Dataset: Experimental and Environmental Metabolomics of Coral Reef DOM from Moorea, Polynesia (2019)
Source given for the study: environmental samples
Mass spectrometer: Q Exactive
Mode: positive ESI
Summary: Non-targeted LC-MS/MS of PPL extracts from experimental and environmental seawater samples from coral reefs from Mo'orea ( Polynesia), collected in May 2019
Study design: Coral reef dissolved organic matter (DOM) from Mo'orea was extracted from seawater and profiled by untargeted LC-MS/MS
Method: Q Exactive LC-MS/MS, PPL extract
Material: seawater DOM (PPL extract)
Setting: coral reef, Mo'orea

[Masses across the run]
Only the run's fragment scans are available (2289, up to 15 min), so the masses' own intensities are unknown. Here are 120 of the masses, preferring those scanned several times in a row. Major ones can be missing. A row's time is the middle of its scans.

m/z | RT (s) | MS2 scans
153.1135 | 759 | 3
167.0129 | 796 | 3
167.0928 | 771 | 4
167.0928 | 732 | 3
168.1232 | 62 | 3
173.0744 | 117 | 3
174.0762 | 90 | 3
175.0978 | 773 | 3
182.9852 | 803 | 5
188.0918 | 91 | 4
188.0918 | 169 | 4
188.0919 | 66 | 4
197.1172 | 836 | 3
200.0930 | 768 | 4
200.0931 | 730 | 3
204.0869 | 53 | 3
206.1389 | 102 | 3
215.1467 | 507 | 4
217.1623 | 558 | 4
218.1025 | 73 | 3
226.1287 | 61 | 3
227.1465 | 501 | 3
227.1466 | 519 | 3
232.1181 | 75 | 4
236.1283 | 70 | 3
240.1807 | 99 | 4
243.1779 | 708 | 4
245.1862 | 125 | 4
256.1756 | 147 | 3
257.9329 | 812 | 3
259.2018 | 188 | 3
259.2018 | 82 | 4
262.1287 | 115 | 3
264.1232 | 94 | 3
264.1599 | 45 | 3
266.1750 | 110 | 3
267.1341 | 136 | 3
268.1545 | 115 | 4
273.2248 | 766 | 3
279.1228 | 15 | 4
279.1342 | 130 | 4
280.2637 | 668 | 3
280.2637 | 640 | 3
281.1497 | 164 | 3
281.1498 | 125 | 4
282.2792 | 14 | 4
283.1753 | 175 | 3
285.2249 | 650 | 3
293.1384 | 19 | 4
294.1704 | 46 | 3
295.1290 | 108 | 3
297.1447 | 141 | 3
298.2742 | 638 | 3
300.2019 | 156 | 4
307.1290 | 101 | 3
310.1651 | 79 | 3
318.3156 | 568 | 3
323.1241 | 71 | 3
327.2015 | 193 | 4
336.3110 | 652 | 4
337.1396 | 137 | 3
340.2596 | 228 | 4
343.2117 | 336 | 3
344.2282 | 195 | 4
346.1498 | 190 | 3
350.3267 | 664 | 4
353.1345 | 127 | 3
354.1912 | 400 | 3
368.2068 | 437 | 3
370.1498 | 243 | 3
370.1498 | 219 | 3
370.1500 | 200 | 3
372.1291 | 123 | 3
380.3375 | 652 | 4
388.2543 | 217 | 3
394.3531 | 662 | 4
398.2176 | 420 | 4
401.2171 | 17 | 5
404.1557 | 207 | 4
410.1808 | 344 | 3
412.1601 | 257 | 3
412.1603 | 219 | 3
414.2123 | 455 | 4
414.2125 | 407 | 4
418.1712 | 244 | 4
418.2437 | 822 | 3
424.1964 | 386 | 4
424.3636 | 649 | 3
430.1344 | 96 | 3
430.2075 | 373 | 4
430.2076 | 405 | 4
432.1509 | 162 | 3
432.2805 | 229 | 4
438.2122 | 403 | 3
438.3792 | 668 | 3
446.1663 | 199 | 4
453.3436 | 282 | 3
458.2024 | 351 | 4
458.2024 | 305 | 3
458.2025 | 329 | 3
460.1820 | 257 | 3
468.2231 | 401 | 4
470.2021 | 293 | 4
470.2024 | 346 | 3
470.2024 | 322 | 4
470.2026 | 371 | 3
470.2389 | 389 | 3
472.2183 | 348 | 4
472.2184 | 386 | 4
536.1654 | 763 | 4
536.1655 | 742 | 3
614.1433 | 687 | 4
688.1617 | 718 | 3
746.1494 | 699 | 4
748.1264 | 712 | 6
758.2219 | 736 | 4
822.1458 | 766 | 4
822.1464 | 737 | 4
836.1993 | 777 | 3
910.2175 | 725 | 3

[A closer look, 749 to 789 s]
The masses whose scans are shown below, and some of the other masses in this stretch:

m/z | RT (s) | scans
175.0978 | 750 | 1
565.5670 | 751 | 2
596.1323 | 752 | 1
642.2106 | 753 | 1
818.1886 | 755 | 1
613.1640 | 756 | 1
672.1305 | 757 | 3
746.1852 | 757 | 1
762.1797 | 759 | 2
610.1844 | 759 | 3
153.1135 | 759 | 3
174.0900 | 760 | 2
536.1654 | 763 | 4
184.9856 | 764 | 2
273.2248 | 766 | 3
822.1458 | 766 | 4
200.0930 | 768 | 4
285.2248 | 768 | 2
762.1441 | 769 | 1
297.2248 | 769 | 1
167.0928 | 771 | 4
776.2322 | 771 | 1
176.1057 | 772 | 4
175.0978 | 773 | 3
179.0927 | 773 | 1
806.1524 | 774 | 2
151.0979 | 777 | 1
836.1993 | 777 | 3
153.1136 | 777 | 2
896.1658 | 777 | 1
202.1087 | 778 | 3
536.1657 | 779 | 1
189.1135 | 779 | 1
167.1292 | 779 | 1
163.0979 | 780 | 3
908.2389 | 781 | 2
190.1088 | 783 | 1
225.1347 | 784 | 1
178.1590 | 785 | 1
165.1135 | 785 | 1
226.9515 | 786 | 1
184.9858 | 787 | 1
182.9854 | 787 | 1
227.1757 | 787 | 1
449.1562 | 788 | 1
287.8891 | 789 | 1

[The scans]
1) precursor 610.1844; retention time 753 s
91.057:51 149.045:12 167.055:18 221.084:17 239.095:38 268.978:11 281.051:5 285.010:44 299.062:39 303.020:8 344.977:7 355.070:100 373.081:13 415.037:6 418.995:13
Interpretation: Likely siloxane background ion. Estimated probability 0.95.

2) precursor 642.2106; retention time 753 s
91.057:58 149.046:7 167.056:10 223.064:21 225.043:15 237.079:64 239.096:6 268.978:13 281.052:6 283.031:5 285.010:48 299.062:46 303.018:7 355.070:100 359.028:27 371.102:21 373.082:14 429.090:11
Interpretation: Likely siloxane background ion. Estimated probability 0.95.

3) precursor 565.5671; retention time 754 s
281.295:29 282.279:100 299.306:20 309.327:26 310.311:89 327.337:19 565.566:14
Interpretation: Likely N-[2-(hexadecanoylamino)ethyl]octadecanamide, CCCCCCCCCCCCCCCCCC(=O)NCCNC(=O)CCCCCCCCCCCCCCC or a close isomer (C36H72N2O2, [M+H]+). Estimated probability 0.73. Likely class: Fatty Acyls.
Peaks: 281.295 C18H37N2+; 282.279 C18H36NO+; 299.306 C18H39N2O+; 309.327 C20H41N2+; 310.311 C20H40NO+; 327.337 C20H43N2O+; 565.566 precursor

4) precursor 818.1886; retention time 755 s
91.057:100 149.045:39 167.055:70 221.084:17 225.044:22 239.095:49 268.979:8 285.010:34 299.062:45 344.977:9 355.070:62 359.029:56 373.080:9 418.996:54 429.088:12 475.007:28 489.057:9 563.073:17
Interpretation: Likely siloxane background ion. Estimated probability 0.95.

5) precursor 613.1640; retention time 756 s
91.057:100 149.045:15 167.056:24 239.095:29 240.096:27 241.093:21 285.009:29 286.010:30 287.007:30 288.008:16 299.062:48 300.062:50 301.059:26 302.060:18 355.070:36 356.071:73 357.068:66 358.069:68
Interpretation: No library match. Formula: undetermined. By mass alone: 149.045 C5H9O5+.

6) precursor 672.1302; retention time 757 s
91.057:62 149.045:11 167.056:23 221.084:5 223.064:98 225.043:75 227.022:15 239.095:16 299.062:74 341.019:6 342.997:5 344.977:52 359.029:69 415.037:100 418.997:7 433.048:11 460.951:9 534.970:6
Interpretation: Likely siloxane background ion. Estimated probability 0.95.

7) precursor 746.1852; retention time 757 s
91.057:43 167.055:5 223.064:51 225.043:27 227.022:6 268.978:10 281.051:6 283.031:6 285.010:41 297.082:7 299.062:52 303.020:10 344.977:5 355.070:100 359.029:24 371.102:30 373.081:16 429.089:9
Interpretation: Likely siloxane background ion. Estimated probability 0.95.

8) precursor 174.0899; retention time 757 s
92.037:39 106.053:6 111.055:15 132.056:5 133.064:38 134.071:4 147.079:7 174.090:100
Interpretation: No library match. Formula: undetermined. Neutral losses: HCN to 147.079. By mass alone: 134.071 C7H8N3+, 132.056 C7H6N3+.

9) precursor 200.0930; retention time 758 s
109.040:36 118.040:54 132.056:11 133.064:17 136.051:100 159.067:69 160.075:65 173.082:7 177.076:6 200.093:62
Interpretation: Ion formula C10H10N5+; adduct and structure open. Estimated probability 0.93.
Peaks: 118.040 C6H4N3+ (loss of C4H6N2); 132.056 C7H6N3+ (loss of C3H4N2); 133.064 C7H7N3+•; 159.067 C8H7N4+ (loss of C2H3N); 160.075 C8H8N4+•; 173.082 C9H9N4+ (loss of HCN); 200.093 precursor

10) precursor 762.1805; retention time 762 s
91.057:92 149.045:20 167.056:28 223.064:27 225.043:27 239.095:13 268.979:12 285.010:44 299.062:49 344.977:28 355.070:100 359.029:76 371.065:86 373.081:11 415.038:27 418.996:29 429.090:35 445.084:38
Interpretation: Likely siloxane background ion. Estimated probability 0.95.

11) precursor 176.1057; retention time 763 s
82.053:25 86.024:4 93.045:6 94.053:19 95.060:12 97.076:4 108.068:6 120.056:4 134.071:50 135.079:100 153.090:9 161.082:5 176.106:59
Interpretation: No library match. Formula: undetermined. By mass alone: 161.082 C8H9N4+, 134.071 C7H8N3+.

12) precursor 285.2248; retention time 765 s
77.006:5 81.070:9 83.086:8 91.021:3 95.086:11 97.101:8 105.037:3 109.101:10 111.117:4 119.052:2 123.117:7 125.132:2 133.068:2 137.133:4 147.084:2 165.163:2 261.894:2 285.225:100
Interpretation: C17H33OS+; most likely C17H32OS as [M+H]+. No structure assigned. Estimated probability 0.89.
Peaks: 77.006 C2H5OS+; 81.070 C6H9+; 83.086 C6H11+; 91.021 C3H7OS+ (loss of C14H26); 95.086 C7H11+ (loss of C10H22OS); 97.101 C7H13+ (loss of C10H20OS); 105.037 C4H9OS+ (loss of C13H24); 109.101 C8H13+ (loss of C9H20OS); 111.117 C8H15+ (loss of C9H18OS); 119.052 C5H11OS+ (loss of C12H22); 123.117 C9H15+ (loss of C8H18OS); 125.132 C9H17+ (loss of C8H16OS); 133.068 C6H13OS+ (loss of C11H20); 137.133 C10H17+ (loss of C7H16OS); 147.084 C7H15OS+ (loss of C10H18); 165.163 C12H21+ (loss of C5H12OS); 285.225 precursor

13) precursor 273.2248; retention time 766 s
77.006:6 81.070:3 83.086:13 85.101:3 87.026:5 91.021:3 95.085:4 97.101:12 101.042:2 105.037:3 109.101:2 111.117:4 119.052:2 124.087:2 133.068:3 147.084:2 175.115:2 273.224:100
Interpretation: C16H33OS+; most likely C16H32OS as [M+H]+. No structure assigned. Estimated probability 0.89.
Peaks: 77.006 C2H5OS+ (loss of C14H28); 81.070 C6H9+; 83.086 C6H11+ (loss of C10H22OS); 85.101 C6H13+ (loss of C10H20OS); 87.026 C4H7S+ (loss of C12H26O); 91.021 C3H7OS+ (loss of C13H26); 95.085 C7H11+; 97.101 C7H13+ (loss of C9H20OS); 101.042 C5H9S+ (loss of C11H24O); 105.037 C4H9OS+ (loss of C12H24); 109.101 C8H13+; 111.117 C8H15+ (loss of C8H18OS); 119.052 C5H11OS+ (loss of C11H22); 133.068 C6H13OS+ (loss of C10H20); 147.084 C7H15OS+ (loss of C9H18); 175.115 C9H19OS+ (loss of C7H14); 273.224 precursor

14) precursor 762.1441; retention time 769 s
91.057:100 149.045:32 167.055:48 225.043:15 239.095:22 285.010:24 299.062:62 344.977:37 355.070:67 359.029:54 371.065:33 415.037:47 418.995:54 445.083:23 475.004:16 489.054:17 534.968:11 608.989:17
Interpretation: Likely siloxane background ion. Estimated probability 0.95.

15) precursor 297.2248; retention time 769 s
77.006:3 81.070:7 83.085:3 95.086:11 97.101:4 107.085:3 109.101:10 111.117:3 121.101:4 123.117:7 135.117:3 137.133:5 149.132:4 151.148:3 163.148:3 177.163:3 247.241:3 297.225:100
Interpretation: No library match. Candidate ion formulas, none certain: C18H33OS+, score 0.39. By mass alone: 163.148 C12H19+, 151.148 C11H19+, 149.132 C11H17+, 137.133 C10H17+, 135.117 C10H15+, 123.117 C9H15+, 121.101 C9H13+, 111.117 C8H15+, 109.101 C8H13+, 107.085 C8H11+, 97.101 C7H13+, 95.086 C7H11+, 83.085 C6H11+, 81.070 C6H9+.

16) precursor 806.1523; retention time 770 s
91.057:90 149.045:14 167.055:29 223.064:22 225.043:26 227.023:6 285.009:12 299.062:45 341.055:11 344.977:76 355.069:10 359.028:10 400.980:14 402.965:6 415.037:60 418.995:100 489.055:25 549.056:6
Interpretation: Likely siloxane background ion. Estimated probability 0.95.

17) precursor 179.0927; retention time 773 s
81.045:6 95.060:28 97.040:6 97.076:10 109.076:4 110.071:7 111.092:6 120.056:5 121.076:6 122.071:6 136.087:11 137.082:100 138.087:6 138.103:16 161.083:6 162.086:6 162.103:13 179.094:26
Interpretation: C8H11N4O+; most likely C8H10N4O as [M+H]+. No structure assigned. Estimated probability 0.82.
Peaks: 81.045 C4H5N2+ (loss of C4H6N2O); 95.060 C5H7N2+ (loss of C3H4N2O); 97.040 C4H5N2O+ (loss of C4H6N2); 97.076 C5H9N2+ (loss of C3H2N2O); 109.076 C6H9N2+ (loss of C2H2N2O); 110.071 C5H8N3+ (loss of C3H3NO); 111.092 C6H11N2+ (loss of C2N2O); 120.056 C6H6N3+ (loss of C2H5NO); 121.076 C7H9N2+ (loss of CH2N2O); 122.071 C6H8N3+ (loss of C2H3NO); 136.087 C7H10N3+ (loss of HNCO); 137.082 C6H9N4+ (loss of C2H2O); 161.083 C8H9N4+ (loss of H2O); 179.094 precursor

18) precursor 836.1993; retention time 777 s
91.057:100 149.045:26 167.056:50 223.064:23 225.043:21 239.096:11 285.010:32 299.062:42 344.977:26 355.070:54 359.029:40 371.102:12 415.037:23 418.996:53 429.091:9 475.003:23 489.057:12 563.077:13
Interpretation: Likely siloxane background ion. Estimated probability 0.95.

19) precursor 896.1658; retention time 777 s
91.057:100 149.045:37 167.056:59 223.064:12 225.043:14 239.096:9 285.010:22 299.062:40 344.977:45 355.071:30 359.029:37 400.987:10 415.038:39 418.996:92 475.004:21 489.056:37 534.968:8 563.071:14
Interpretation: Likely siloxane background ion. This scan alone may not settle the call. Estimated probability 0.93.

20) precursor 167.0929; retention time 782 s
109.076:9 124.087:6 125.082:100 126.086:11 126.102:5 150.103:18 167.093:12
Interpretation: C7H11N4O+; most likely C7H10N4O as [M+H]+. No structure assigned. Estimated probability 0.94. Likely class: Organonitrogen compounds.
Peaks: 109.076 C6H9N2+ (loss of CH2N2O); 124.087 C6H10N3+ (loss of HNCO); 125.082 C5H9N4+ (loss of C2H2O); 167.093 precursor
Structure candidates for C7H10N4O [M+H]+, most likely first: CC(=O)Nc1nc(C)nc(C)n1 (in silico), p=6%; CC(=O)Nc1nnc(C)c(C)n1 (in silico), p=5%; N-[6-(methylamino)pyrimidin-4-yl]acetamide, CNc1cc(NC(C)=O)ncn1, p=4%; something else, p=85%

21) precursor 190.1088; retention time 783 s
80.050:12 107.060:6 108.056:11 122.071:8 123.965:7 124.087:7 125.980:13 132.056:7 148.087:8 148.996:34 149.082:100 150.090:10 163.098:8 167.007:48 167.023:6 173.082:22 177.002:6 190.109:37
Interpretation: Ion formula C9H12N5+; adduct and structure open. Estimated probability 0.99.
Peaks: 80.050 C5H6N+ (loss of C4H6N4); 107.060 C6H7N2+ (loss of C3H5N3); 108.056 C5H6N3+ (loss of C4H6N2); 122.071 C6H8N3+ (loss of C3H4N2); 124.087 C6H10N3+ (loss of C3H2N2); 132.056 C7H6N3+ (loss of C2H6N2); 148.087 C8H10N3+ (loss of CH2N2); 149.082 C7H9N4+ (loss of C2H3N); 163.098 C8H11N4+ (loss of HCN); 173.082 C9H9N4+ (loss of NH3); 190.109 precursor

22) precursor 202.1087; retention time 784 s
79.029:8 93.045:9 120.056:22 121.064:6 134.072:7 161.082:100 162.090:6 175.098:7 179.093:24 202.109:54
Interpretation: Ion formula C10H12N5+; adduct and structure open. Estimated probability 0.99.
Peaks: 79.029 C4H3N2+ (loss of C6H9N3); 93.045 C5H5N2+ (loss of C5H7N3); 120.056 C6H6N3+ (loss of C4H6N2); 134.072 C7H8N3+ (loss of C3H4N2); 161.082 C8H9N4+ (loss of C2H3N); 175.098 C9H11N4+ (loss of HCN); 202.109 precursor

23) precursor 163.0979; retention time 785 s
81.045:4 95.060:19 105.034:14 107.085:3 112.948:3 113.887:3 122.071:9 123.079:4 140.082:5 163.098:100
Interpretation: Ion formula C8H11N4+; adduct and structure open. Estimated probability 1.00.
Peaks: 81.045 C4H5N2+ (loss of C4H6N2); 95.060 C5H7N2+ (loss of C3H4N2); 122.071 C6H8N3+ (loss of C2H3N); 123.079 C6H9N3+•; 163.098 precursor

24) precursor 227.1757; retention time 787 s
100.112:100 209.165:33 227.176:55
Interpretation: Ion formula C12H23N2O2+; adduct and structure open. Estimated probability 1.00.
Peaks: 100.112 C6H14N+ (loss of C6H9NO2); 209.165 C12H21N2O+ (loss of H2O); 227.176 precursor

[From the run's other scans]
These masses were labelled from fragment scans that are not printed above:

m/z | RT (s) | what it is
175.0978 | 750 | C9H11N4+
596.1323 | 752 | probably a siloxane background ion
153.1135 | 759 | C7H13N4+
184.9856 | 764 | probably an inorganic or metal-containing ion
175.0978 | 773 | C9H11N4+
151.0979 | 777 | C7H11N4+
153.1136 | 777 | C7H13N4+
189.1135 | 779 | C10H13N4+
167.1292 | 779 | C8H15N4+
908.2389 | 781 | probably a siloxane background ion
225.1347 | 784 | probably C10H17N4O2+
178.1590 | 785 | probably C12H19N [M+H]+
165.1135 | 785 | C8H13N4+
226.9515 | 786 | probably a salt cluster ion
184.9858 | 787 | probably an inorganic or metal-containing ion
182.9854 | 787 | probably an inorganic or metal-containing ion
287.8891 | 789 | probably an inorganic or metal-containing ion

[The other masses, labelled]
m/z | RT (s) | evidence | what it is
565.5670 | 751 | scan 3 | likely N-[2-(hexadecanoylamino)ethyl]octadecanamide or an isomer, C36H72N2O2 [M+H]+, usually a lab contaminant
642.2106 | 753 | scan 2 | probably a siloxane background ion
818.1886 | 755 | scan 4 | probably a siloxane background ion
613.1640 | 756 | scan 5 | unknown
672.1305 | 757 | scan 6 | probably a siloxane background ion
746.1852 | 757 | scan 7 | probably a siloxane background ion
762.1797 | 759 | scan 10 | probably a siloxane background ion
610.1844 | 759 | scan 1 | probably a siloxane background ion
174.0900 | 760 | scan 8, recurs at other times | unknown (perhaps background, or a peak's tail)
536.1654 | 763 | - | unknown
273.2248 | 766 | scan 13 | probably C16H32OS [M+H]+
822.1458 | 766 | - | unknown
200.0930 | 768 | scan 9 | C10H10N5+
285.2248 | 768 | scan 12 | probably C17H32OS [M+H]+
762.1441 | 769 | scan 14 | probably a siloxane background ion
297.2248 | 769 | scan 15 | unknown
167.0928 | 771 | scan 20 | probably C7H10N4O [M+H]+
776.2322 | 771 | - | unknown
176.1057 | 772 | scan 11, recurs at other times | unknown (perhaps background, or a peak's tail)
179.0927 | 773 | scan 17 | probably C8H10N4O [M+H]+
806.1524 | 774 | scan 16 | probably a siloxane background ion
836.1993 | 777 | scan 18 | probably a siloxane background ion
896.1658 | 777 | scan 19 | probably a siloxane background ion
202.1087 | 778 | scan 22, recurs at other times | C10H12N5+ (perhaps background, or a peak's tail)
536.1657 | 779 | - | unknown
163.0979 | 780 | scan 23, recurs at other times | C8H11N4+ (perhaps background, or a peak's tail)
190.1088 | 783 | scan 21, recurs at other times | C9H12N5+ (perhaps background, or a peak's tail)
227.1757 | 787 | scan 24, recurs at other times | C12H23N2O2+ (perhaps background, or a peak's tail)
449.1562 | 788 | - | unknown